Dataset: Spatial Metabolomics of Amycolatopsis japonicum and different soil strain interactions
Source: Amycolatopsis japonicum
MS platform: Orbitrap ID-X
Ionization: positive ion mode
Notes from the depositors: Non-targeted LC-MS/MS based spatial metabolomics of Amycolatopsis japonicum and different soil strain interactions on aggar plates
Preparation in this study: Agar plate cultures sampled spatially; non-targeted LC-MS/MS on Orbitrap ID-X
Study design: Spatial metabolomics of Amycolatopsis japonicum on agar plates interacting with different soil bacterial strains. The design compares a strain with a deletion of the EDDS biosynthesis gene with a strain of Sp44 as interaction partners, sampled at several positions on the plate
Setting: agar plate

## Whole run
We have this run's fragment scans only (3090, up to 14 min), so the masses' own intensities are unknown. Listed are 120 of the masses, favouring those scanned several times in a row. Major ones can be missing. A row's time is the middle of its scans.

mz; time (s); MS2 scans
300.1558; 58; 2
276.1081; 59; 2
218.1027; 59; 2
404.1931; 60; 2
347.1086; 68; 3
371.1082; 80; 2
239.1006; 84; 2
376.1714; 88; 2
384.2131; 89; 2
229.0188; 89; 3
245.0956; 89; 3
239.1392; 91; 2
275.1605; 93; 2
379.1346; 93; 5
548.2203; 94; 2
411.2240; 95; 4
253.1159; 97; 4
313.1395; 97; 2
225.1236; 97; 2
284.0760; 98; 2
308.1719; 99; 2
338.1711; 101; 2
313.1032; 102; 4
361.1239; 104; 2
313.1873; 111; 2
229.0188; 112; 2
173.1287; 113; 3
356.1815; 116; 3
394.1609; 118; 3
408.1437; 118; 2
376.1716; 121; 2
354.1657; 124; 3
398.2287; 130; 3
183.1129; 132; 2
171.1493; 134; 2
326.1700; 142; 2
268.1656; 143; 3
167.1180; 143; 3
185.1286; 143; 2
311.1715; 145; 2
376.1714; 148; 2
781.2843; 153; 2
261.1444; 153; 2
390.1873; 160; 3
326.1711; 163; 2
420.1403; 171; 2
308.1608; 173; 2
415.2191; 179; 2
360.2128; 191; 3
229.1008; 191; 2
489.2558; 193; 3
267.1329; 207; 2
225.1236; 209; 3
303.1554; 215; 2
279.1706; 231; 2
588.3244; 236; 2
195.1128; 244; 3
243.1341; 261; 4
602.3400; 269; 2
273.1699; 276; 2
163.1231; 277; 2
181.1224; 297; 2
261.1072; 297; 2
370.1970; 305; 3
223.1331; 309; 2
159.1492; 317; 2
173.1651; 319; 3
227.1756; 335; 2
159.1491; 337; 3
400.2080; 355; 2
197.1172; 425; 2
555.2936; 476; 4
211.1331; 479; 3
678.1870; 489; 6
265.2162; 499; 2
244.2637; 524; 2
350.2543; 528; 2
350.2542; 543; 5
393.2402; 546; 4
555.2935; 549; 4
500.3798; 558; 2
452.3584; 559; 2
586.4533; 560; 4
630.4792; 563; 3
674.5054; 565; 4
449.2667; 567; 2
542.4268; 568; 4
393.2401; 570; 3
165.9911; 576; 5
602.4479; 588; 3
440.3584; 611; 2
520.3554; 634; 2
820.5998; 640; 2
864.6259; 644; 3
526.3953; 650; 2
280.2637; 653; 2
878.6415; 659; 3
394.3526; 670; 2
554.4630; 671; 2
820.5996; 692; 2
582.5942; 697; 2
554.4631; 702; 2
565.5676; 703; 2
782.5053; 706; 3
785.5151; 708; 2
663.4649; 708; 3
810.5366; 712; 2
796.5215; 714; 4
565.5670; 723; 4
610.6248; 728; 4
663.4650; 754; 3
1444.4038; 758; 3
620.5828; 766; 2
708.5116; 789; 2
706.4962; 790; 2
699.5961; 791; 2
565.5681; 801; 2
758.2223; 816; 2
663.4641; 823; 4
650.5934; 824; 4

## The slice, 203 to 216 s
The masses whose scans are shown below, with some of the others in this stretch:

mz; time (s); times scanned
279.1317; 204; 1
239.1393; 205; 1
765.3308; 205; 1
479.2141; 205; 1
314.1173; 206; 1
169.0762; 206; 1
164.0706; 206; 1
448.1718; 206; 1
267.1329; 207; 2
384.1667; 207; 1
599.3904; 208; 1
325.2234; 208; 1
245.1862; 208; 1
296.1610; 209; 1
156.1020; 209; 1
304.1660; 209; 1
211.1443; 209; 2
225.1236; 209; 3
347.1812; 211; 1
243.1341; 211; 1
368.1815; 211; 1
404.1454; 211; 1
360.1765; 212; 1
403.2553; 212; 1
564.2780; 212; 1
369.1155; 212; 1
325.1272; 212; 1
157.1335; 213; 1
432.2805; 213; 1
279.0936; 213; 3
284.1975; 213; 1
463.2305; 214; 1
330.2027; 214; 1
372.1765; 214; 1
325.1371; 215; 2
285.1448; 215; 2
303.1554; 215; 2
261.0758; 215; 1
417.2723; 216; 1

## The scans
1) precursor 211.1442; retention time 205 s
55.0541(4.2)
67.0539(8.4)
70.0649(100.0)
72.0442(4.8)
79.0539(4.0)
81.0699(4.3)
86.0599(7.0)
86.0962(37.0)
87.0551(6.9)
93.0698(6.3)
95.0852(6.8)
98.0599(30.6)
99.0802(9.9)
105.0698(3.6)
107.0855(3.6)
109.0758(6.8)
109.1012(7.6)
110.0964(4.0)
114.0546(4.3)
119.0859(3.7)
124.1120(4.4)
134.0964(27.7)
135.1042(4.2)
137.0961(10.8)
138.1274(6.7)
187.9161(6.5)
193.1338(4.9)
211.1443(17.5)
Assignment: Ion formula C11H19N2O2+; adduct and structure open. Class: Carboxylic acids and derivatives.
Annotated peaks: 211.1443 precursor | 193.1338 C11H17N2O+ loss of H2O | 138.1274 C9H16N+ loss of C2H3NO2 | 137.0961 C9H13O+ loss of C2H6N2O | 134.0964 C9H12N+ loss of C2H7NO2 | 124.1120 C8H14N+ loss of C3H5NO2 | 114.0546 C5H8NO2+ loss of C6H11N | 109.1012 C8H13+ | 109.0758 C6H9N2+ | 99.0802 C6H11O+ | 98.0599 C5H8NO+ | 95.0852 C7H11+ | 93.0698 C7H9+ | 87.0551 C3H7N2O+ | 86.0962 C5H12N+ | 86.0599 C4H8NO+ | 81.0699 C6H9+ | 79.0539 C6H7+ | 72.0442 C3H6NO+ | 70.0649 C4H8N+ | 67.0539 C5H7+ | 55.0541 C4H7+

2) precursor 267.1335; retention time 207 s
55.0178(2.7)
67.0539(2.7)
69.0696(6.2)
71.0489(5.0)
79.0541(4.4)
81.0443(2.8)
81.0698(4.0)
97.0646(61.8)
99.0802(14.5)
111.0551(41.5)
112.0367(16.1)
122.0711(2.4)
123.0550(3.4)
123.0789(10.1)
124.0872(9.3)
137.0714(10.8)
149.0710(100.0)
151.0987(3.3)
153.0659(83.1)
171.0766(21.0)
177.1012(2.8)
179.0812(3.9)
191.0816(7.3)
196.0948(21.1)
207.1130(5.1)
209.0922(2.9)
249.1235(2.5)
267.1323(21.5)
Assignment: Best ion formula, uncertain: C13H19N2O4+. Possibly formed in the source.
Annotated peaks: 267.1323 precursor | 207.1130 C11H15N2O2+ loss of C2H4O2 | 191.0816 C10H11N2O2+ loss of C3H8O2 | 171.0766 C7H11N2O3+ loss of C6H8O | 153.0659 C7H9N2O2+ | 149.0710 C8H9N2O+ | 137.0714 C7H9N2O+ | 111.0551 C5H7N2O+ | 99.0802 C6H11O+ | 97.0646 C6H9O+ | 79.0541 C6H7+ | 71.0489 C4H7O+ | 69.0696 C5H9+

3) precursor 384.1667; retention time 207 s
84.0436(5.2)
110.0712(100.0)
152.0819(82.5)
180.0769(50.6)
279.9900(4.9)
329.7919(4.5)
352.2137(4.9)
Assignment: Likely formula C19H21N5O4 ([M+H]+, ion C19H22N5O4+). Class: Carboxylic acids and derivatives.
Annotated peaks: 180.0769 C8H10N3O2+ | 152.0819 C7H10N3O+ | 110.0712 C5H8N3+ | 84.0436 C4H6NO+
Possible structures for C19H21N5O4 [M+H]+ (probability): CC(=O)NC(Cc1cnc[nH]1)C(=O)NC(Cc1c[nH]c2ccccc12)C(=O)O (in silico), p=0.21 | none of these, p=0.79

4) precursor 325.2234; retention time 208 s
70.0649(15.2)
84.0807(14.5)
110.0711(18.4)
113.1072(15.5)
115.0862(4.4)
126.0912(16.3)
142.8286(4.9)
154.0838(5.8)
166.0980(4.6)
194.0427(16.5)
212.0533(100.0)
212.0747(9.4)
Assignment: Best ion formula, uncertain: C16H29N4O3+. This ion alone may not settle the call. Much of the strong signal is not assigned to this ion.

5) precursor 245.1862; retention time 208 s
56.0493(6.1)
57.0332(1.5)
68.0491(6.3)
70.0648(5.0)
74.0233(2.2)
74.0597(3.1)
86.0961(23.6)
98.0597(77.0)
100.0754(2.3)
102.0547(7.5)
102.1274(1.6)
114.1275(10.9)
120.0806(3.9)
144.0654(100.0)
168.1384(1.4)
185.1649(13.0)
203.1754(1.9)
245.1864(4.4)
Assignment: Likely formula C12H24N2O3 ([M+H]+, ion C12H25N2O3+). Class: Carboxylic acids and derivatives.
Annotated peaks: 245.1864 precursor | 185.1649 C10H21N2O+ loss of C2H4O2 | 144.0654 C6H10NO3+ | 114.1275 C7H16N+ | 102.0547 C4H8NO2+ | 98.0597 C5H8NO+ | 86.0961 C5H12N+ | 70.0648 C4H8N+ | 68.0491 C4H6N+ | 56.0493 C3H6N+
Possible structures for C12H24N2O3 [M+H]+ (probability): CCCN(CCC)CCC(NC(C)=O)C(=O)O (in silico), p=0.11 | none of these, p=0.89

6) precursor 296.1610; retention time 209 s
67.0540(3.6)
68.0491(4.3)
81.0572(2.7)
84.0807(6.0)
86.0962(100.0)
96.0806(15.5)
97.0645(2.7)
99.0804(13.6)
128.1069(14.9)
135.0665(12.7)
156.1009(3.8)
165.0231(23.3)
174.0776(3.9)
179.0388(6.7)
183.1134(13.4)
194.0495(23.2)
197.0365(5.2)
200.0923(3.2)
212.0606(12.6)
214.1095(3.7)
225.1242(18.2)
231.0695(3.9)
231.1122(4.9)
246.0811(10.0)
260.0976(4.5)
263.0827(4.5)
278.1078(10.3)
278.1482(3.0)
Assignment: Best ion formula, uncertain: C14H22N3O4+.
Annotated peaks: 231.1122 C13H15N2O2+ | 183.1134 C9H15N2O2+ | 128.1069 C7H14NO+ | 99.0804 C6H11O+ | 96.0806 C6H10N+ | 86.0962 C5H12N+ | 84.0807 C5H10N+ | 68.0491 C4H6N+

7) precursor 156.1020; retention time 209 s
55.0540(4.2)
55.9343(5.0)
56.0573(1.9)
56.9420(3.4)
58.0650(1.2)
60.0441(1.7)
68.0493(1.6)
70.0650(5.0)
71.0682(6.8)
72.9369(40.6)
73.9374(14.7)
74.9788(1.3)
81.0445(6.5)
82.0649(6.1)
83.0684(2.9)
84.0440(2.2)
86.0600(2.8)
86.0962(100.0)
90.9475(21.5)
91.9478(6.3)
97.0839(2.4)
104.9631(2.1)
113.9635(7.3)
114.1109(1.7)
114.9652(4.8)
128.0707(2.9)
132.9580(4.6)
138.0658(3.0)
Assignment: Ion formula C8H14NO2+; adduct and structure open.
Annotated peaks: 86.0962 C5H12N+ loss of C3H2O2 | 82.0649 C5H8N+ loss of C3H6O2 | 70.0650 C4H8N+ loss of C4H6O2 | 55.0540 C4H7+

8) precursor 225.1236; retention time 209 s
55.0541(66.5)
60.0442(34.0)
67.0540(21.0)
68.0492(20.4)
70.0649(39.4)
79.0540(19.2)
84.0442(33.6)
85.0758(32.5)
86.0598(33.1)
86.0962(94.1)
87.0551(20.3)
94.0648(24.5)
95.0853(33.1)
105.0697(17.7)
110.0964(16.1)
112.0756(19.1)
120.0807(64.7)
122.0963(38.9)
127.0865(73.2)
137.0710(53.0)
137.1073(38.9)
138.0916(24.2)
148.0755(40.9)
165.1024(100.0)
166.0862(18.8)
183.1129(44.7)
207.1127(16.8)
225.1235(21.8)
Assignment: Best ion formula, uncertain: C11H17N2O3+.
Annotated peaks: 225.1235 precursor | 207.1127 C11H15N2O2+ loss of H2O | 183.1129 C9H15N2O2+ loss of C2H2O | 166.0862 C9H12NO2+ loss of C2H5NO | 165.1024 C9H13N2O+ loss of C2H4O2 | 148.0755 C9H10NO+ loss of C2H7NO2 | 138.0916 C8H12NO+ loss of C3H5NO2 | 137.1073 C8H13N2+ loss of C3H4O3 | 137.0710 C7H9N2O+ loss of C4H8O2 | 127.0865 C6H11N2O+ loss of C5H6O2 | 122.0963 C8H12N+ | 120.0807 C8H10N+ | 112.0756 C6H10NO+ | 110.0964 C7H12N+ | 105.0697 C8H9+ | 95.0853 C7H11+ | 94.0648 C6H8N+ | 87.0551 C3H7N2O+ | 86.0962 C5H12N+ | 86.0598 C4H8NO+ | 85.0758 C4H9N2+ | 84.0442 C4H6NO+ | 79.0540 C6H7+ | 70.0649 C4H8N+ | 68.0492 C4H6N+ | 67.0540 C5H7+ | 60.0442 C2H6NO+ | 55.0541 C4H7+

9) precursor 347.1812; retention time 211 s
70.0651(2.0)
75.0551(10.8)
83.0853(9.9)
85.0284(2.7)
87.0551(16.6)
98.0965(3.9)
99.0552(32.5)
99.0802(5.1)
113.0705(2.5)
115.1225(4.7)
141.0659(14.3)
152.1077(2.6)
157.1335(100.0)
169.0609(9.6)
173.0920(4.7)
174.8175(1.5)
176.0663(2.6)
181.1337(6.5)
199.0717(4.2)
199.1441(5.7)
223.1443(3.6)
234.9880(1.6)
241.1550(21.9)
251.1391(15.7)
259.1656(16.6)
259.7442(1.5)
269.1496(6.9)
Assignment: Best ion formula, uncertain: C15H27N2O7+.
Annotated peaks: 269.1496 C13H21N2O4+ loss of C2H6O3 | 259.1656 C12H23N2O4+ loss of C3H4O3 | 251.1391 C13H19N2O3+ | 241.1550 C12H21N2O3+ | 199.1441 C10H19N2O2+ | 199.0717 C8H11N2O4+ | 181.1337 C10H17N2O+ | 173.0920 C7H13N2O3+ | 169.0609 C7H9N2O3+ | 157.1335 C8H17N2O+ | 141.0659 C6H9N2O2+ | 115.1225 C6H15N2+ | 99.0802 C6H11O+ | 99.0552 C4H7N2O+ | 87.0551 C3H7N2O+ | 83.0853 C6H11+ | 75.0551 C2H7N2O+

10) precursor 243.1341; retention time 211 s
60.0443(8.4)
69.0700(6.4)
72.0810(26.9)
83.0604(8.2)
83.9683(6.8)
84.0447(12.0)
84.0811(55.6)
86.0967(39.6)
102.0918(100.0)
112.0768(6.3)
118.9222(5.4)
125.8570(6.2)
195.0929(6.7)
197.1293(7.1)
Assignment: Ion formula C11H19N2O4+; adduct and structure open.
Annotated peaks: 102.0918 C5H12NO+ | 86.0967 C5H12N+ | 84.0811 C5H10N+ | 84.0447 C4H6NO+ | 83.0604 C4H7N2+ | 72.0810 C4H10N+ | 69.0700 C5H9+ | 60.0443 C2H6NO+

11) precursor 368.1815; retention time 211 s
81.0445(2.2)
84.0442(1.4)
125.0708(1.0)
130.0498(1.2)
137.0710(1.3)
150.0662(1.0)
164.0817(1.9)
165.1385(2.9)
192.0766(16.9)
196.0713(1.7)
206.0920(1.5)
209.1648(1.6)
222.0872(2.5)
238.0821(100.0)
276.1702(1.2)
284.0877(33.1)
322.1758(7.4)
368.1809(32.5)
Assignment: Best ion formula, uncertain: C17H26N3O6+.
Annotated peaks: 368.1809 precursor | 322.1758 C16H24N3O4+ loss of CH2O2 | 284.0877 C11H14N3O6+ loss of C6H12 | 238.0821 C10H12N3O4+ | 192.0766 C9H10N3O2+

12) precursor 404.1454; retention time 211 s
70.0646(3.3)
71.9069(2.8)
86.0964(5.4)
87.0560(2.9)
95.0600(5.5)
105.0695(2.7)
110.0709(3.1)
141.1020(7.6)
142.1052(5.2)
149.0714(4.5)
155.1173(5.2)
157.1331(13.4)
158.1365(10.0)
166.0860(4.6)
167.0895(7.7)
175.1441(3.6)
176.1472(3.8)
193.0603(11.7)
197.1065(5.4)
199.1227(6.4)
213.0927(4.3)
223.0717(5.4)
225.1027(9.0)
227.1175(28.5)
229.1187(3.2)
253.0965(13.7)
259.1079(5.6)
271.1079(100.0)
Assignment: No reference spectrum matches. Candidate ion formulas, none certain: C19H22N3O7+, score 0.70. If right, neutral C19H21N3O7, [M+H]+. Assuming C19H22N3O7+: fragments: 271.1079 C15H15N2O3+, 259.1079 C14H15N2O3+, 253.0965 C15H13N2O2+, 227.1175 C14H15N2O+, 225.1027 C14H13N2O+, 223.0717 C10H11N2O4+, 199.1227 C13H15N2+, 197.1065 C13H13N2+, 193.0603 C9H9N2O3+, 166.0860 C9H12NO2+, 155.1173 C8H15N2O+, 149.0714 C8H9N2O+, 141.1020 C7H13N2O+, 95.0600 C5H7N2+, 86.0964 C5H12N+.

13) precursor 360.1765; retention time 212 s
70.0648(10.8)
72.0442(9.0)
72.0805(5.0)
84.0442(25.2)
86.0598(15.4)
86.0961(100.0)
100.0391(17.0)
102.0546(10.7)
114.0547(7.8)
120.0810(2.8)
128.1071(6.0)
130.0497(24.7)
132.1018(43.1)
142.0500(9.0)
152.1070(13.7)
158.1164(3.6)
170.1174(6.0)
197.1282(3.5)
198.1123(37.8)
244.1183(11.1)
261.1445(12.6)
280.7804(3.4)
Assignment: Likely formula C15H25N3O7 ([M+H]+, ion C15H26N3O7+). Class: Carboxylic acids and derivatives.
Annotated peaks: 261.1445 C11H21N2O5+ loss of C4H5NO2 | 244.1183 C11H18NO5+ | 198.1123 C10H16NO3+ | 170.1174 C9H16NO2+ | 152.1070 C9H14NO+ | 142.0500 C6H8NO3+ | 132.1018 C6H14NO2+ | 130.0497 C5H8NO3+ | 128.1071 C7H14NO+ | 114.0547 C5H8NO2+ | 102.0546 C4H8NO2+ | 100.0391 C4H6NO2+ | 86.0961 C5H12N+ | 86.0598 C4H8NO+ | 84.0442 C4H6NO+ | 72.0805 C4H10N+ | 72.0442 C3H6NO+ | 70.0648 C4H8N+
Possible structures for C15H25N3O7 [M+H]+ (probability): CC(=O)NCC(=O)NC(CCC(=O)NC(CC(C)C)C(=O)O)C(=O)O (in silico), p=0.12 | none of these, p=0.88

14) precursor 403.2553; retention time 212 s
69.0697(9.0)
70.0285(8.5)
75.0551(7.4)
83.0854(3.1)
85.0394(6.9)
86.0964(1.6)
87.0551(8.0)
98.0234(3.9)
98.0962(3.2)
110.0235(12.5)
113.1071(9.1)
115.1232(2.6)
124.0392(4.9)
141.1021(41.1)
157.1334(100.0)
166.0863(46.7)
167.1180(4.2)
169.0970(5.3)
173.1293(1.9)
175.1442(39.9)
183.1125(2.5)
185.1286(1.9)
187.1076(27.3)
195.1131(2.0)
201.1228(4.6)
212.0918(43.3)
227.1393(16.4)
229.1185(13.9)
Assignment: Likely formula C18H34N4O6 ([M+H]+, ion C18H35N4O6+).
Annotated peaks: 229.1185 C10H17N2O4+ | 227.1393 C11H19N2O3+ | 212.0918 C10H14NO4+ | 201.1228 C9H17N2O3+ | 187.1076 C8H15N2O3+ | 175.1442 C8H19N2O2+ | 169.0970 C8H13N2O2+ | 167.1180 C9H15N2O+ | 166.0863 C9H12NO2+ | 157.1334 C8H17N2O+ | 141.1021 C7H13N2O+ | 124.0392 C6H6NO2+ | 113.1071 C6H13N2+ | 110.0235 C5H4NO2+ | 87.0551 C3H7N2O+ | 85.0394 C3H5N2O+ | 75.0551 C2H7N2O+ | 70.0285 C3H4NO+ | 69.0697 C5H9+

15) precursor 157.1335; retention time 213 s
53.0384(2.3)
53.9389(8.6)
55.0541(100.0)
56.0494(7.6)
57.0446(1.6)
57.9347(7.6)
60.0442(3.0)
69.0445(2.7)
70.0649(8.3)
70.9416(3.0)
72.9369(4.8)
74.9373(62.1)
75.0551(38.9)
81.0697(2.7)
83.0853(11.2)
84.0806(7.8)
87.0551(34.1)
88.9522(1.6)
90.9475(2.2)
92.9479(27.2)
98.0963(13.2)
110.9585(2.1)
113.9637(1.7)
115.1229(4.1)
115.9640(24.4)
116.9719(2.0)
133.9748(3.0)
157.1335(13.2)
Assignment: Likely formula C8H16N2O ([M+H]+, ion C8H17N2O+).
Annotated peaks: 157.1335 precursor | 115.1229 C6H15N2+ loss of C2H2O | 98.0963 C6H12N+ loss of C2H5NO | 87.0551 C3H7N2O+ loss of C5H10 | 84.0806 C5H10N+ loss of C3H7NO | 83.0853 C6H11+ loss of C2H6N2O | 75.0551 C2H7N2O+ loss of C6H10 | 70.0649 C4H8N+ loss of C4H9NO | 56.0494 C3H6N+ | 55.0541 C4H7+

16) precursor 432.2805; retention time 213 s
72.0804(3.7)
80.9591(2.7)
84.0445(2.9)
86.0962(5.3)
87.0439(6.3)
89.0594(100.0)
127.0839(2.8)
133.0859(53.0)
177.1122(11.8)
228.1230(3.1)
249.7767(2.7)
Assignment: [M+NH4]+ of C18H38O10, probably Nonaethylene glycol, OCCOCCOCCOCCOCCOCCOCCOCCOCCO. Class: Organooxygen compounds.
Annotated peaks: 177.1122 C8H17O4+ | 133.0859 C6H13O3+ | 89.0594 C4H9O2+ | 87.0439 C4H7O2+
Possible structures for C18H38O10 [M+NH4]+ (probability): Nonaethylene glycol, OCCOCCOCCOCCOCCOCCOCCOCCOCCO, p=0.86 | none of these, p=0.14

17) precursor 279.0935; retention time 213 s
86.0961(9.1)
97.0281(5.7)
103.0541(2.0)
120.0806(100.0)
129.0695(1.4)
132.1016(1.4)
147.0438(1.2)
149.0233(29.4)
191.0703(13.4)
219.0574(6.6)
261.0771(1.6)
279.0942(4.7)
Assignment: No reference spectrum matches. Candidate ion formulas, none certain: C8H15N4O7+, score 0.42. Low-mass fragments fit 120.0806 C8H10N+, 97.0281 C5H5O2+, 86.0961 C5H12N+. Possible markers: 120.0806 (phenylalanine immonium).

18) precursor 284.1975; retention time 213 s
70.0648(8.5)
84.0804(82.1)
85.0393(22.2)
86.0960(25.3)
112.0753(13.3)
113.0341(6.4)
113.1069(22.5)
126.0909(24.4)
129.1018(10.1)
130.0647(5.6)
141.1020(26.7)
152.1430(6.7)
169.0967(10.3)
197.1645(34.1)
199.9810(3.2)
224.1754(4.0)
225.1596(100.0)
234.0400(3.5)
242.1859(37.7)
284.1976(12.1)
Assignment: Likely formula C14H25N3O3 ([M+H]+, ion C14H26N3O3+).
Annotated peaks: 284.1976 precursor | 242.1859 C12H24N3O2+ loss of C2H2O | 225.1596 C12H21N2O2+ loss of C2H5NO | 197.1645 C11H21N2O+ loss of C3H5NO2 | 169.0967 C8H13N2O2+ | 152.1430 C10H18N+ | 141.1020 C7H13N2O+ | 130.0647 C9H8N+ | 129.1018 C6H13N2O+ | 126.0909 C7H12NO+ | 113.1069 C6H13N2+ | 113.0341 C4H5N2O2+ | 112.0753 C6H10NO+ | 86.0960 C5H12N+ | 85.0393 C3H5N2O+ | 84.0804 C5H10N+ | 70.0648 C4H8N+
Possible structures for C14H25N3O3 [M+H]+ (probability): CC(=O)NCCCCC1NC(=O)C(CC(C)C)NC1=O (in silico), p=0.15 | none of these, p=0.85

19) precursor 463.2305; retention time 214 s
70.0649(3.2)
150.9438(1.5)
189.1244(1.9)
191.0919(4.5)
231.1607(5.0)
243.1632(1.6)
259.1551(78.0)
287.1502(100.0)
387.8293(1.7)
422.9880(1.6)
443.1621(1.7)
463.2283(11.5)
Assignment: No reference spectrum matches. Formula: undetermined.

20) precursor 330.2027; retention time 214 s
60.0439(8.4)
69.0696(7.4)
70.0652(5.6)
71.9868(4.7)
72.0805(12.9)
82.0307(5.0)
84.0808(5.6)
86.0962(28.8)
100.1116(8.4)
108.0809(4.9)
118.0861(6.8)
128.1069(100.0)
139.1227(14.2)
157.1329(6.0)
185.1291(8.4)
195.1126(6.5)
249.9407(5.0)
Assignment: Likely formula C15H27N3O5 ([M+H]+, ion C15H28N3O5+).
Annotated peaks: 195.1126 C10H15N2O2+ | 185.1291 C9H17N2O2+ | 157.1329 C8H17N2O+ | 139.1227 C8H15N2+ | 128.1069 C7H14NO+ | 118.0861 C5H12NO2+ | 108.0809 C7H10N+ | 100.1116 C6H14N+ | 86.0962 C5H12N+ | 84.0808 C5H10N+ | 72.0805 C4H10N+ | 70.0652 C4H8N+ | 69.0696 C5H9+ | 60.0439 C2H6NO+

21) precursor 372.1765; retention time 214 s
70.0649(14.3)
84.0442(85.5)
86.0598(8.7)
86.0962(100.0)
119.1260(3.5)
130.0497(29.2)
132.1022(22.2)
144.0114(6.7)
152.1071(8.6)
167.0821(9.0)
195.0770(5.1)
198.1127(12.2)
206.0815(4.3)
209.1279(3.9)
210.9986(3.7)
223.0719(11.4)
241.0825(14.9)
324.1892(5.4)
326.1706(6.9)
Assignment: Ion formula C16H26N3O7+; adduct and structure open. Class: Carboxylic acids and derivatives.
Annotated peaks: 326.1706 C15H24N3O5+ loss of CH2O2 | 241.0825 C10H13N2O5+ | 223.0719 C10H11N2O4+ | 206.0815 C11H12NO3+ | 198.1127 C10H16NO3+ | 195.0770 C9H11N2O3+ | 167.0821 C8H11N2O2+ | 152.1071 C9H14NO+ | 132.1022 C6H14NO2+ | 130.0497 C5H8NO3+ | 86.0962 C5H12N+ | 86.0598 C4H8NO+ | 84.0442 C4H6NO+ | 70.0649 C4H8N+

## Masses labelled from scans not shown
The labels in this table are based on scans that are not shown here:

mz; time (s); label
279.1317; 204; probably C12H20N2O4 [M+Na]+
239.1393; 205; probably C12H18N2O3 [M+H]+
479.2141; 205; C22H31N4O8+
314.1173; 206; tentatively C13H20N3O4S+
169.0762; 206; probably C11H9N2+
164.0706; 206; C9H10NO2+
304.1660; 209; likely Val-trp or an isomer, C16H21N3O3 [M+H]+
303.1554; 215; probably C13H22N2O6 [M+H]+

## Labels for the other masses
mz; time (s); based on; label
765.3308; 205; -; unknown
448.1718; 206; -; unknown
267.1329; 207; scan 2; tentatively C13H19N2O4+
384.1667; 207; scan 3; probably C19H21N5O4 [M+H]+
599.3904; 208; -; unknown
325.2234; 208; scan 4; tentatively C16H29N4O3+ (the spectrum may be mixed)
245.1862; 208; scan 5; probably C12H24N2O3 [M+H]+
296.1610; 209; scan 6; tentatively C14H22N3O4+
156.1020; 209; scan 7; C8H14NO2+
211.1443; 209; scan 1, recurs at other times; C11H19N2O2+ (perhaps background, or a peak's tail)
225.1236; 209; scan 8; tentatively C11H17N2O3+
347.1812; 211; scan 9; tentatively C15H27N2O7+
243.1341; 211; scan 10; C11H19N2O4+
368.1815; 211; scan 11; tentatively C17H26N3O6+
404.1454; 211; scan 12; unknown
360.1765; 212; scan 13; probably C15H25N3O7 [M+H]+
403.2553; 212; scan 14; probably C18H34N4O6 [M+H]+
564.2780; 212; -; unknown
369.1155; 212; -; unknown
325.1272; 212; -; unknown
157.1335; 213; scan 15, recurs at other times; probably C8H16N2O [M+H]+ (perhaps background, or a peak's tail)
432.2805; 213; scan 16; likely Nonaethylene glycol, C18H38O10 [M+NH4]+, usually a lab contaminant
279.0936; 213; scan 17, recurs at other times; unknown (perhaps background, or a peak's tail)
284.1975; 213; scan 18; probably C14H25N3O3 [M+H]+
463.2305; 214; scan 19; unknown
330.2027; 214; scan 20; probably C15H27N3O5 [M+H]+
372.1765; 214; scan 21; C16H26N3O7+
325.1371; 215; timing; probably [M+Na]+ of the molecule that gives 303.1554 (C13H22N2O6)
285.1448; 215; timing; probably [M+H-H2O]+ of the molecule that gives 303.1554 (C13H22N2O6)
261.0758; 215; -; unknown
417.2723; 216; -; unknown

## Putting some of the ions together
- At 215 s, 3 masses probably come from one molecule, C13H22N2O6: 303.1554 [M+H]+, 325.1371 [M+Na]+ and 285.1448 [M+H-H2O]+.